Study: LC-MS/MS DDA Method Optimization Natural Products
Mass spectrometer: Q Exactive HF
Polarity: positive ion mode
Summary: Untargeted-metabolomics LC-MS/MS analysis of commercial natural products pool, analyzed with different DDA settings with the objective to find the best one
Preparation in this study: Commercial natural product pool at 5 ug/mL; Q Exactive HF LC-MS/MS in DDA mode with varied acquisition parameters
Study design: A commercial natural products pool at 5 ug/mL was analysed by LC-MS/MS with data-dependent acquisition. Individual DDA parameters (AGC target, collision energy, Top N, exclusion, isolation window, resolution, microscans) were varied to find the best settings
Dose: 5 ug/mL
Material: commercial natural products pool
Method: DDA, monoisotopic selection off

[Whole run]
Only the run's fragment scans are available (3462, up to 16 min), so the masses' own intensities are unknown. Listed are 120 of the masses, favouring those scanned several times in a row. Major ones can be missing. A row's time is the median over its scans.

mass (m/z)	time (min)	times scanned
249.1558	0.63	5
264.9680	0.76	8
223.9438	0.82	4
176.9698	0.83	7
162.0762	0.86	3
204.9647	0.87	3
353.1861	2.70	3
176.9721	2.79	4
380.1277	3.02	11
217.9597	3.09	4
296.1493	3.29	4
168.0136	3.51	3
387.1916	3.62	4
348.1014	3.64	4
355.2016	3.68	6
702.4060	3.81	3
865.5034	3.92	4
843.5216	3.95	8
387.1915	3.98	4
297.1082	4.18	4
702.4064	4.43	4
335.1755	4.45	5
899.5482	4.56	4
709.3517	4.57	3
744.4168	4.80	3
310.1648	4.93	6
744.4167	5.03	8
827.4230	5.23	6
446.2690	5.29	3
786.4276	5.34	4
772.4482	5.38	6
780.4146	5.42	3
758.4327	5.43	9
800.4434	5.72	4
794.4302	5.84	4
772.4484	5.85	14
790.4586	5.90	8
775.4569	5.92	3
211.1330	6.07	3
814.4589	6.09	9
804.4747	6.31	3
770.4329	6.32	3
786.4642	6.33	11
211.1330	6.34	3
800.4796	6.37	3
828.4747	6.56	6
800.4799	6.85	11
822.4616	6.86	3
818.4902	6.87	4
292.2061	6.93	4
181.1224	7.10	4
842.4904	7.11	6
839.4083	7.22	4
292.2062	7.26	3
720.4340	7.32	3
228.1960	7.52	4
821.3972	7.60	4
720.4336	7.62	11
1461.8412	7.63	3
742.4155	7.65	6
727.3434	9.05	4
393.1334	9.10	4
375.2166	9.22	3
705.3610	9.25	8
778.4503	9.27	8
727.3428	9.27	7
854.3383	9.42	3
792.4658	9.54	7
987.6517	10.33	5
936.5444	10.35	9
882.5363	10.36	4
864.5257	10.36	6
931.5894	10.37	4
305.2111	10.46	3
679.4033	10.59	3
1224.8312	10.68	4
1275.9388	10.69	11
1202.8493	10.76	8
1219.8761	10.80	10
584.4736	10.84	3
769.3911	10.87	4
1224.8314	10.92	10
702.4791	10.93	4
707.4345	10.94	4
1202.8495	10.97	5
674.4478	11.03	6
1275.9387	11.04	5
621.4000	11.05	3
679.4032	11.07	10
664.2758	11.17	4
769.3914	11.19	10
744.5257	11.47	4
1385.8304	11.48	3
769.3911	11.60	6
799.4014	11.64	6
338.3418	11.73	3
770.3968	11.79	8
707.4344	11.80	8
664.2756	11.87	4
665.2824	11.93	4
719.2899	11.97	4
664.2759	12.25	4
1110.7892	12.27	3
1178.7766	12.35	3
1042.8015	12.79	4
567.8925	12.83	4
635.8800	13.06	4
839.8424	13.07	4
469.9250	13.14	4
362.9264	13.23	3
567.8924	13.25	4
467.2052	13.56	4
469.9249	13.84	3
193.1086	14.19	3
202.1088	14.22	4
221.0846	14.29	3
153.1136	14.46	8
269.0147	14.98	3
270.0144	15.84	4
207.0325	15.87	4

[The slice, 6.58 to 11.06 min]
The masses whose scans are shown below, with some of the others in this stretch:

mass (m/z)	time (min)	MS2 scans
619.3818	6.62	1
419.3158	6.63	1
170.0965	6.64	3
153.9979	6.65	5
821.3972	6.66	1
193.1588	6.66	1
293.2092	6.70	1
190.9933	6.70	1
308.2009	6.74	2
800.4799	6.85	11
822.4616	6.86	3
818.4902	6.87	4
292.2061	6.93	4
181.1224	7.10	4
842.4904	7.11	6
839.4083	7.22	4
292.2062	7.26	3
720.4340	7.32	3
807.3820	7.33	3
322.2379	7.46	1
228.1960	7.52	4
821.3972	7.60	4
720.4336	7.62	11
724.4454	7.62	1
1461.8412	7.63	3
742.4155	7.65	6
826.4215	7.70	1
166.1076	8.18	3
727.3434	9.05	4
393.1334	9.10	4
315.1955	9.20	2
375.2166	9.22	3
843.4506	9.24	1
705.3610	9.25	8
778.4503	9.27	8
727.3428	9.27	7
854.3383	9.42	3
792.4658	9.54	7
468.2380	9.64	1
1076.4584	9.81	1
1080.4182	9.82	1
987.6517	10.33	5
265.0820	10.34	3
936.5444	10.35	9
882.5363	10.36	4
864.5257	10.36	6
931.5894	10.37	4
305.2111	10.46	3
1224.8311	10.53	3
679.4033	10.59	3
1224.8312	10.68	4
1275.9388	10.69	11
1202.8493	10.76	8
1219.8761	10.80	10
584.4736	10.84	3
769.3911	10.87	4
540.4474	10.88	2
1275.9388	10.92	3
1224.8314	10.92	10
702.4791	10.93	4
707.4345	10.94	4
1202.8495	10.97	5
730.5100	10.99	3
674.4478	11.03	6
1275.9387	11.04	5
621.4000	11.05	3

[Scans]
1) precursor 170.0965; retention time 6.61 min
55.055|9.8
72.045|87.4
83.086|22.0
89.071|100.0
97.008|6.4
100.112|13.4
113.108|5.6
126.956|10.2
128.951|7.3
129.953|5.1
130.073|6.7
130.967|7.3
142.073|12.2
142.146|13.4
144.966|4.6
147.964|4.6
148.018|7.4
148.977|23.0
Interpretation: Ion formula C12H12N+; adduct and structure open. A better scan would help confirm this. Some main peaks are unassigned, so the spectrum may be mixed.

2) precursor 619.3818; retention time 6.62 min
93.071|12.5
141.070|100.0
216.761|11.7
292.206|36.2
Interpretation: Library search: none. No confident formula. Small ions: 141.070 C11H9+, 93.071 C7H9+.

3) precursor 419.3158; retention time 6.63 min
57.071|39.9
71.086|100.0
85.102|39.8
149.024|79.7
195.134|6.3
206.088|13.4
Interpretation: Likely formula C26H42O4 ([M+H]+, ion C26H43O4+). Likely class: Benzene and substituted derivatives.
Peak assignments:
57.071 C4H9+
71.086 C5H11+
85.102 C6H13+
149.024 C8H5O3+

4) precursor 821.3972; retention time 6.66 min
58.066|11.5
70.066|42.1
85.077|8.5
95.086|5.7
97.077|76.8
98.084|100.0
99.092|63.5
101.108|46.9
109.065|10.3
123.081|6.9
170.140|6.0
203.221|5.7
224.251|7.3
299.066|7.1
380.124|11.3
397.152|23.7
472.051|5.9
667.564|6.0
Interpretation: Tentatively COC1C=COC2(C)Oc3c(C)c(O)c4c(c3C2=O)C(=O)C(C=NN2CCN(C)CC2)=C(NC(=O)C(C)=CC=CC(C)C(O)C(C)C(O)C(C)C(OC(C)=O)C1C)C4=O (C43H56N4O12, [M+H]+). Likely class: Naphthofurans.
Candidates for C43H56N4O12 [M+H]+, with the chance of each:
COC1C=COC2(C)Oc3c(C)c(O)c4c(c3C2=O)C(=O)C(C=NN2CCN(C)CC2)=C(NC(=O)C(C)=CC=CC(C)C(O)C(C)C(O)C(C)C(OC(C)=O)C1C)C4=O: 0.63
other: 0.37
Peak assignments:
58.066 C3H8N+
70.066 C4H8N+
85.077 C4H9N2+
95.086 C7H11+
97.077 C5H9N2+
99.092 C5H11N2+
101.108 C5H13N2+
109.065 C7H9O+
123.081 C8H11O+
299.066 C15H11N2O5+
380.124 C20H18N3O5+
397.152 C20H21N4O5+
472.051 C21H14NO12+

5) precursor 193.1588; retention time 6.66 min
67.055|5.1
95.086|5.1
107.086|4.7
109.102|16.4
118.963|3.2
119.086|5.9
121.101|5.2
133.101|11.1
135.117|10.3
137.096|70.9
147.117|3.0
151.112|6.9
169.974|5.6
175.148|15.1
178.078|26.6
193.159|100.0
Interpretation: Likely formula C13H20O ([M+H]+, ion C13H21O+).
Candidates for C13H20O [M+H]+, with the chance of each:
Ionone, CC(=O)C=CC1C(C)=CCCC1(C)C: 0.14
3,5,5-trimethyl-6-(2-methylprop-1-enyl)cyclohex-3-en-1-one, CC(C)=CC1C(=O)CC(C)=CC1(C)C: 0.05
C=C1CC(C)(C)C=C(CC(C)C)C1=O: 0.04
Cycloionone, CC1=CC=C2C(C)(C)CCCC2(C)O1: 0.04
other: 0.73
Peak assignments:
67.055 C5H7+
95.086 C7H11+ loss of C6H10O
107.086 C8H11+ loss of C5H10O
109.102 C8H13+ loss of C5H8O
119.086 C9H11+ loss of C4H10O
121.101 C9H13+ loss of C4H8O
133.101 C10H13+ loss of C3H8O
135.117 C10H15+ loss of C3H6O
137.096 C9H13O+ loss of C4H8
147.117 C11H15+ loss of C2H6O
151.112 C10H15O+ loss of C3H6
175.148 C13H19+ loss of H2O
193.159 precursor

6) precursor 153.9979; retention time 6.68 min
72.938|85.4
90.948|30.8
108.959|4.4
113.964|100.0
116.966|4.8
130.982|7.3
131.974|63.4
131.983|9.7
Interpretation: Reads as inorganic or metal-containing ion.

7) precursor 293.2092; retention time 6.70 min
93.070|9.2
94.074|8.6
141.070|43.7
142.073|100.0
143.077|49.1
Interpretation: Ion formula C21H26N+; adduct and structure open. What was isolated is the M+1 isotope of that ion.

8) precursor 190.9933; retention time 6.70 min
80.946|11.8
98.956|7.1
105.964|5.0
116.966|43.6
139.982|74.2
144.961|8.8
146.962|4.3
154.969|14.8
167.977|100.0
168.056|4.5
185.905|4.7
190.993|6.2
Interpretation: Reads as inorganic or metal-containing ion.

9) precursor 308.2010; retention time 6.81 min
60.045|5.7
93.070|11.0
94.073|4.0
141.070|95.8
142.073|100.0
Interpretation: Ion formula C21H26NO+; adduct and structure open. Likely class: Naphthalenes.
Peak assignments:
60.045 C2H6NO+
93.070 C7H9+
141.070 C11H9+

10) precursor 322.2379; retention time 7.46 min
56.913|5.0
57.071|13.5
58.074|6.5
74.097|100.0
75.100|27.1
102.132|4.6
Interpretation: Tentative composition C19H32NO3+.
Peak assignments:
57.071 C4H9+
74.097 C4H12N+

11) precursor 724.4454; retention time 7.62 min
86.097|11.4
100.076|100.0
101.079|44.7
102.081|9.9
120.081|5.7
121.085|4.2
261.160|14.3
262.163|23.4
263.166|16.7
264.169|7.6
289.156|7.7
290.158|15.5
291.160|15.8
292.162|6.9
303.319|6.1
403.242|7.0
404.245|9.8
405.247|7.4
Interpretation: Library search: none. No confident formula. Small ions: 120.081 C8H10N+, 100.076 C5H10NO+, 86.097 C5H12N+.

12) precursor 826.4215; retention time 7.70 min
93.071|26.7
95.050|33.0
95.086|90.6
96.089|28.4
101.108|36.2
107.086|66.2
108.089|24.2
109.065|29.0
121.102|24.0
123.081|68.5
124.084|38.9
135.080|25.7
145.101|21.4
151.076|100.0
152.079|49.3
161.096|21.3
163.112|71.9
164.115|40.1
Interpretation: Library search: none. No confident formula. Small ions: 163.112 C11H15O+, 151.076 C9H11O2+, 145.101 C11H13+, 135.080 C9H11O+, 123.081 C8H11O+, 109.065 C7H9O+, 107.086 C8H11+, 101.108 C5H13N2+, 95.086 C7H11+, 95.050 C6H7O+.

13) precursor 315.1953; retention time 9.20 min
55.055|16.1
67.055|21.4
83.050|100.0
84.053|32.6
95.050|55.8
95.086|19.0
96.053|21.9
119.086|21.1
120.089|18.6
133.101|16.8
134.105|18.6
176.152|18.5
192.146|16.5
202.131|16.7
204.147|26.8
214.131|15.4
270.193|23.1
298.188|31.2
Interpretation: Tentative composition C20H27O3+.
Peak assignments:
55.055 C4H7+
67.055 C5H7+
83.050 C5H7O+
95.050 C6H7O+
95.086 C7H11+
119.086 C9H11+
133.101 C10H13+

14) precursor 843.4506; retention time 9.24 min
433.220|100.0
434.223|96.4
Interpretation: Tentative composition C44H68NaO14+. Likely class: Prenol lipids.
Peak assignments:
433.220 C22H34NaO7+

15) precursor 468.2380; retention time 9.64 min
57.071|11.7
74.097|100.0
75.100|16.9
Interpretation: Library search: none. Tentative formulas, best first: C27H34NO6+ 0.39. Small ions: 74.097 C4H12N+.

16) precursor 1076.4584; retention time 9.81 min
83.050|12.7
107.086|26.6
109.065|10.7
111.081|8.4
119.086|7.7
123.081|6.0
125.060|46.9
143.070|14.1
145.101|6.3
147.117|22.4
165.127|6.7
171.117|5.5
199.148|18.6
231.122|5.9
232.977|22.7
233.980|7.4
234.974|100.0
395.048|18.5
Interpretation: Ion formula C52H78Cl2NO18+; adduct and structure open. What was isolated is the M+2 isotope of that ion.

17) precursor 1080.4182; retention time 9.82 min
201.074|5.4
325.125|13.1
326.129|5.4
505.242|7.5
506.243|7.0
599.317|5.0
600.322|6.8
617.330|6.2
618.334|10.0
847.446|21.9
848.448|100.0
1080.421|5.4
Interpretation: [M+Na]+ of C52H74Cl2O18; a weak lead is CCc1c(Cl)c(O)c(Cl)c(O)c1C(=O)OC1C(C)OC(OCC2=CC=CCC(O)C(C)=CC(CC)C(OC3OC(C)(C)C(OC(=O)C(C)C)C(O)C3O)C(C)=CC(C)=CCC(C(C)O)OC2=O)C(CO)C1O or something close to it. What was isolated is the M+1 isotope of that ion.

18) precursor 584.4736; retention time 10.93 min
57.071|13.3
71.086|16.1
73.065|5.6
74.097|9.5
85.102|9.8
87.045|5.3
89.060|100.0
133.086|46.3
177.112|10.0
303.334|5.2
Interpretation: [M+NH4]+ of C30H62O9; a weak lead is CCCCCCCCCCCCCCOCCOCCOCCOCCOCCOCCOCCOCCO or something close to it. Likely class: Organooxygen compounds.
Peak assignments:
57.071 C4H9+
71.086 C5H11+
73.065 C4H9O+
85.102 C6H13+
87.045 C4H7O2+
89.060 C4H9O2+
133.086 C6H13O3+
177.112 C8H17O4+

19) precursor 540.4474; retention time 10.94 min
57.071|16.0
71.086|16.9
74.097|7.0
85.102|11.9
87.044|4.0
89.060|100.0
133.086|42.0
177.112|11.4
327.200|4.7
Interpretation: [M+NH4]+ of C28H58O8; a weak lead is CCCCCCCCCCCCCCOCCOCCOCCOCCOCCOCCOCCO or something close to it. Likely class: Organooxygen compounds.
Peak assignments:
57.071 C4H9+
71.086 C5H11+
85.102 C6H13+
87.044 C4H7O2+

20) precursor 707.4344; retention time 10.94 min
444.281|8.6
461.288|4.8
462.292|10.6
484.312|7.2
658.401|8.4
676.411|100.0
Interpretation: Ion formula C37H64NaO11+; adduct and structure open. A better scan would help confirm this.

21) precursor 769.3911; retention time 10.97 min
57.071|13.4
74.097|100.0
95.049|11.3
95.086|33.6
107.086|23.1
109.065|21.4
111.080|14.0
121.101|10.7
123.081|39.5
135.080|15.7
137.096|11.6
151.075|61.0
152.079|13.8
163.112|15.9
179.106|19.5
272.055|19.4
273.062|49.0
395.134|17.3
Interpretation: Likely formula C41H56N2O12 ([M+H]+, ion C41H57N2O12+).
Candidates for C41H56N2O12 [M+H]+, with the chance of each:
CCN(CC)C(=O)COc1cc2c(O)c3c(O)c(C)c4c(c13)C(=O)C(C)(OC=CC(OC)C(C)C(O)C(C)C(O)C(C)C(O)C(C)C=CC=C(C)C(=O)N2)O4: 0.29
CCCNCc1c2c(O)c3c(O)c(C)c4c(c3c1O)C(=O)C(C)(OC=CC(OC)C(C)C(OC(C)=O)C(C)C(O)C(C)C(O)C(C)C=CC=C(C)C(=O)N2)O4: 0.07
other: 0.64
Peak assignments:
57.071 C4H9+
74.097 C4H12N+
95.049 C6H7O+
95.086 C7H11+
107.086 C8H11+
109.065 C7H9O+
111.080 C7H11O+
121.101 C9H13+
123.081 C8H11O+
135.080 C9H11O+
137.096 C9H13O+
151.075 C9H11O2+
163.112 C11H15O+
179.106 C11H15O2+
395.134 C19H23O9+

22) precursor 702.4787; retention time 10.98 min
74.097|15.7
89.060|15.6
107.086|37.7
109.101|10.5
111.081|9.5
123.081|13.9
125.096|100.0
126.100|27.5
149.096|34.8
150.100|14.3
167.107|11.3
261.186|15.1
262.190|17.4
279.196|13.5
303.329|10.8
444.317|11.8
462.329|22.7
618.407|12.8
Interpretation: [M+NH4]+ of C37H64O11; a weak lead is CCC1(C2OC(C3OC(O)(CO)C(C)CC3C)CC2C)CCC(C2(C)CCC3(CC(O)C(C)C(C(C)C(OC)C(C)C(=O)OC)O3)O2)O1 or something close to it. Likely class: Fatty Acyls.
Candidates for C37H64O11 [M+NH4]+, with the chance of each:
CCC1(C2OC(C3OC(O)(CO)C(C)CC3C)CC2C)CCC(C2(C)CCC3(CC(O)C(C)C(C(C)C(OC)C(C)C(=O)OC)O3)O2)O1: 0.17
CCC1(C2CCC(CC)(C3OC(C4OC(O)(CO)C(C)CC4C)CC3C)O2)CCC2(CC(O)C(C)C(C(C)C(OC)C(C)C(=O)O)O2)O1: 0.07
CCC1(C2OC(C3OC(CO)(OC)C(C)CC3C)CC2C)CCC(C2(C)CCC3(CC(O)C(C)C(C(C)C(OC)C(C)C(=O)O)O3)O2)O1: 0.06
Kijimicin, CCC(O)C1(C)CC(C)C(O)(C2CC(C)C(C3(C)CCC(C4CCC5(O4)OC(C(C)C(OC)C(C)C(=O)O)C(C)C(OC)C5C)O3)O2)O1: 0.05
CCC1(C2OC(C3OC(O)(CO)C(C)CC3C)CC2C)CCC(C2(C)CCC3(CC(O)C(C)C(C(C)C(CCCC(=O)O)OC)O3)O2)O1: 0.04
other: 0.61
Peak assignments:
107.086 C8H11+
109.101 C8H13+
111.081 C7H11O+
123.081 C8H11O+
125.096 C8H13O+
149.096 C10H13O+
167.107 C10H15O2+
261.186 C17H25O2+
279.196 C17H27O3+

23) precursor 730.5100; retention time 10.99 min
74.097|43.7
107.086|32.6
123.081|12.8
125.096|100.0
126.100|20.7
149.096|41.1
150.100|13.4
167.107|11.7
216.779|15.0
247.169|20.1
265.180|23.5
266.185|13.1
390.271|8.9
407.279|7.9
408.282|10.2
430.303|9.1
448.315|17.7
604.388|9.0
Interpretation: Tentative composition C39H72NO11+.
Peak assignments:
107.086 C8H11+
123.081 C8H11O+
125.096 C8H13O+
149.096 C10H13O+
167.107 C10H15O2+
247.169 C16H23O2+
265.180 C16H25O3+
407.279 C24H39O5+

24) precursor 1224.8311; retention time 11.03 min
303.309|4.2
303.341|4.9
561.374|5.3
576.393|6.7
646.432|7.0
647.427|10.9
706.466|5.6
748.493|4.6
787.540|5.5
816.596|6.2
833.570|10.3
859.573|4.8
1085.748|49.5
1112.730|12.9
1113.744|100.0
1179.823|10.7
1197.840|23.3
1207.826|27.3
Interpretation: Likely formula C62H111N11O12 ([M+Na]+, ion C62H111N11NaO12+).
Candidates for C62H111N11O12 [M+Na]+, with the chance of each:
CC=CCC(C)C(O)C1C(=O)NC(CC)C(=O)N(C)CC(=O)N(C)C(C(C)C)C(=O)NC(C(C)C)C(=O)N(C)C(CC(C)C)C(=O)NC(CC)C(=O)NC(C)C(=O)N(C)C(CC(C)C)C(=O)N(C)C(CC(C)C)C(=O)N(C)C(C(C)C)C(=O)N1C: 0.06
CC=CCC(C)C(O)C1C(=O)NC(CC)C(=O)N(C)CC(=O)N(C)C(C(C)CC)C(=O)NC(C(C)C)C(=O)N(C)C(CC(C)C)C(=O)NC(C)C(=O)NC(C)C(=O)N(C)C(CC(C)C)C(=O)N(C)C(CC(C)C)C(=O)N(C)C(C(C)C)C(=O)N1C: 0.05
CC=CCC(C)C(O)C1C(=O)NC(CC)C(=O)N(C)CC(=O)N(CC)C(C(C)C)C(=O)NC(C(C)C)C(=O)N(C)C(CC(C)C)C(=O)NC(C)C(=O)NC(C)C(=O)N(C)C(CC(C)C)C(=O)N(C)C(CC(C)C)C(=O)N(C)C(C(C)C)C(=O)N1C: 0.05
other: 0.84
Peak assignments:
1112.730 C56H99N9NaO12+

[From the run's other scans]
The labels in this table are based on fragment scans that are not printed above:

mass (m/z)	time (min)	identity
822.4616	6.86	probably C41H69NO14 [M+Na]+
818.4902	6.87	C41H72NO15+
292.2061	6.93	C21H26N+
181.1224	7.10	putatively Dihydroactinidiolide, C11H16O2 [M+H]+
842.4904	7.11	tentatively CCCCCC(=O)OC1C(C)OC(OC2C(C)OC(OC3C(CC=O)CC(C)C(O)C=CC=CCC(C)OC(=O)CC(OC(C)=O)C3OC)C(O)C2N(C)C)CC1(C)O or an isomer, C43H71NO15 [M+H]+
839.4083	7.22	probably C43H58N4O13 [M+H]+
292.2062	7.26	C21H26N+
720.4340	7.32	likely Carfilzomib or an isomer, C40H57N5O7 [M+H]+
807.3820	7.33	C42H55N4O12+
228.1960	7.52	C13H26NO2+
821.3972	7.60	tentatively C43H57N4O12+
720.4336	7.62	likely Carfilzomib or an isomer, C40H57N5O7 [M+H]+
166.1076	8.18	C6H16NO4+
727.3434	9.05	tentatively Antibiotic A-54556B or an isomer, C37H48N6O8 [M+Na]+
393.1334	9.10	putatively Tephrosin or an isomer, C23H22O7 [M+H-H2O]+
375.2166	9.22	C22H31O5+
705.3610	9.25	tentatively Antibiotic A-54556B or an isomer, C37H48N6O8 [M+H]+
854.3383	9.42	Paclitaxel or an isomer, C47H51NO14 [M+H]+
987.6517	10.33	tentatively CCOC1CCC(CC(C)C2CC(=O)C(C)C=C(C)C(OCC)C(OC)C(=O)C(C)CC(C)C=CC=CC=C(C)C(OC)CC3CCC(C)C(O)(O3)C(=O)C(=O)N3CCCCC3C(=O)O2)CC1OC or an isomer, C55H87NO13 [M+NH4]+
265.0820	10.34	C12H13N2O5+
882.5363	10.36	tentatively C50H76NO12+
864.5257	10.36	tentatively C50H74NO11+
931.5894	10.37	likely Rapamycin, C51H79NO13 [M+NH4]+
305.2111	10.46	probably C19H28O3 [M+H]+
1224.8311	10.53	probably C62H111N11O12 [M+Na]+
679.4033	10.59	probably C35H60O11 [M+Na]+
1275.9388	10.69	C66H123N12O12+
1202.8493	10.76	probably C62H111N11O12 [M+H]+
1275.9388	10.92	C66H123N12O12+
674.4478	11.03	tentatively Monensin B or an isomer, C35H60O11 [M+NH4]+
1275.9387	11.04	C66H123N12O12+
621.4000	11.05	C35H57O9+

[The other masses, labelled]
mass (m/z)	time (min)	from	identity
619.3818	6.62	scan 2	unassigned
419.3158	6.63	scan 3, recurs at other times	probably C26H42O4 [M+H]+ (perhaps background, or a peak's tail)
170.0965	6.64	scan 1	probably C12H12N+ (the spectrum may be mixed)
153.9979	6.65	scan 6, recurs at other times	probably an inorganic or metal-containing ion (perhaps background, or a peak's tail)
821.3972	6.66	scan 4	tentatively COC1C=COC2(C)Oc3c(C)c(O)c4c(c3C2=O)C(=O)C(C=NN2CCN(C)CC2)=C(NC(=O)C(C)=CC=CC(C)C(O)C(C)C(O)C(C)C(OC(C)=O)C1C)C4=O, C43H56N4O12 [M+H]+
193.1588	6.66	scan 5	probably C13H20O [M+H]+
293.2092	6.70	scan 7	perhaps an isotope peak of C21H26N+
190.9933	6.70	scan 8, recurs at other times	probably an inorganic or metal-containing ion (perhaps background, or a peak's tail)
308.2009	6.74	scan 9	C21H26NO+
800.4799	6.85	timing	probably [M+H]+ of the molecule that gives 822.4616 (C41H69NO14)
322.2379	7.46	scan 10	tentatively C19H32NO3+
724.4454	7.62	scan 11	unassigned
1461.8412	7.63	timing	probably [2M+Na]+ of the molecule that gives 720.4336 (likely Carfilzomib or an isomer)
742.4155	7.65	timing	probably [M+Na]+ of the molecule that gives 720.4336 (likely Carfilzomib or an isomer)
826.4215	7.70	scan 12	unassigned
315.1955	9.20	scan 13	tentatively C20H27O3+
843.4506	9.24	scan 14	tentatively C44H68NaO14+
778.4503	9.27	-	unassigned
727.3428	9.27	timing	probably [M+Na]+ of the molecule that gives 705.3610 (tentatively Antibiotic A-54556B or an isomer)
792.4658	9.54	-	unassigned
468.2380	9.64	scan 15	unassigned
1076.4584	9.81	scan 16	perhaps an isotope peak of C52H78Cl2NO18+
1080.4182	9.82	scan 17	perhaps an isotope peak of C52H74Cl2NaO18+
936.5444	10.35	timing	probably [M+Na]+ of the molecule that gives 931.5894 (likely Rapamycin)
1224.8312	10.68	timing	probably [M+Na]+ of the molecule that gives 1202.8493 (C62H111N11O12)
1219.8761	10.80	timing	probably [M+NH4]+ of the molecule that gives 1202.8493 (C62H111N11O12)
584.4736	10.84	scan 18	tentatively CCCCCCCCCCCCCCOCCOCCOCCOCCOCCOCCOCCOCCO or an isomer, C30H62O9 [M+NH4]+, usually a lab contaminant
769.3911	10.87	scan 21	probably C41H56N2O12 [M+H]+
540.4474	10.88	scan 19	tentatively CCCCCCCCCCCCCCOCCOCCOCCOCCOCCOCCOCCO or an isomer, C28H58O8 [M+NH4]+, usually a lab contaminant
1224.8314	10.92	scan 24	probably C62H111N11O12 [M+Na]+
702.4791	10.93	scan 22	tentatively CCC1(C2OC(C3OC(O)(CO)C(C)CC3C)CC2C)CCC(C2(C)CCC3(CC(O)C(C)C(C(C)C(OC)C(C)C(=O)OC)O3)O2)O1 or an isomer, C37H64O11 [M+NH4]+
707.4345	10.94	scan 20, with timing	probably [M+Na]+ of the molecule that gives 702.4791 (C37H64O11)
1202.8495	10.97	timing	probably [M+H]+ of the molecule that gives 1224.8314 (C62H111N11O12)
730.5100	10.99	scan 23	tentatively C39H72NO11+

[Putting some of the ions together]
- At 6.86 min, 2 masses probably come from one molecule, C41H69NO14: 822.4616 [M+Na]+ and 800.4799 [M+H]+.
- At 7.62 min, 3 masses probably come from one molecule, likely Carfilzomib or an isomer (C40H57N5O7): 720.4336 [M+H]+, 742.4155 [M+Na]+ and 1461.8412 [2M+Na]+.
- At 9.25 min, 2 masses probably come from one molecule, tentatively Antibiotic A-54556B or an isomer (C37H48N6O8): 705.3610 [M+H]+ and 727.3428 [M+Na]+.
- At 10.37 min, 2 masses probably come from one molecule, likely Rapamycin (C51H79NO13): 931.5894 [M+NH4]+ and 936.5444 [M+Na]+.
- At 10.76 min, 3 masses probably come from one molecule, C62H111N11O12: 1202.8493 [M+H]+, 1224.8312 [M+Na]+ and 1219.8761 [M+NH4]+.
- At 10.92 min, 2 masses probably come from one molecule, C62H111N11O12: 1224.8314 [M+Na]+ and 1202.8495 [M+H]+.
- At 10.93 min, 2 masses probably come from one molecule, tentatively CCC1(C2OC(C3OC(O)(CO)C(C)CC3C)CC2C)CCC(C2(C)CCC3(CC(O)C(C)C(C(C)C(OC)C(C)C(=O)OC)O3)O2)O1 or an isomer (C37H64O11): 702.4791 [M+NH4]+ and 707.4345 [M+Na]+.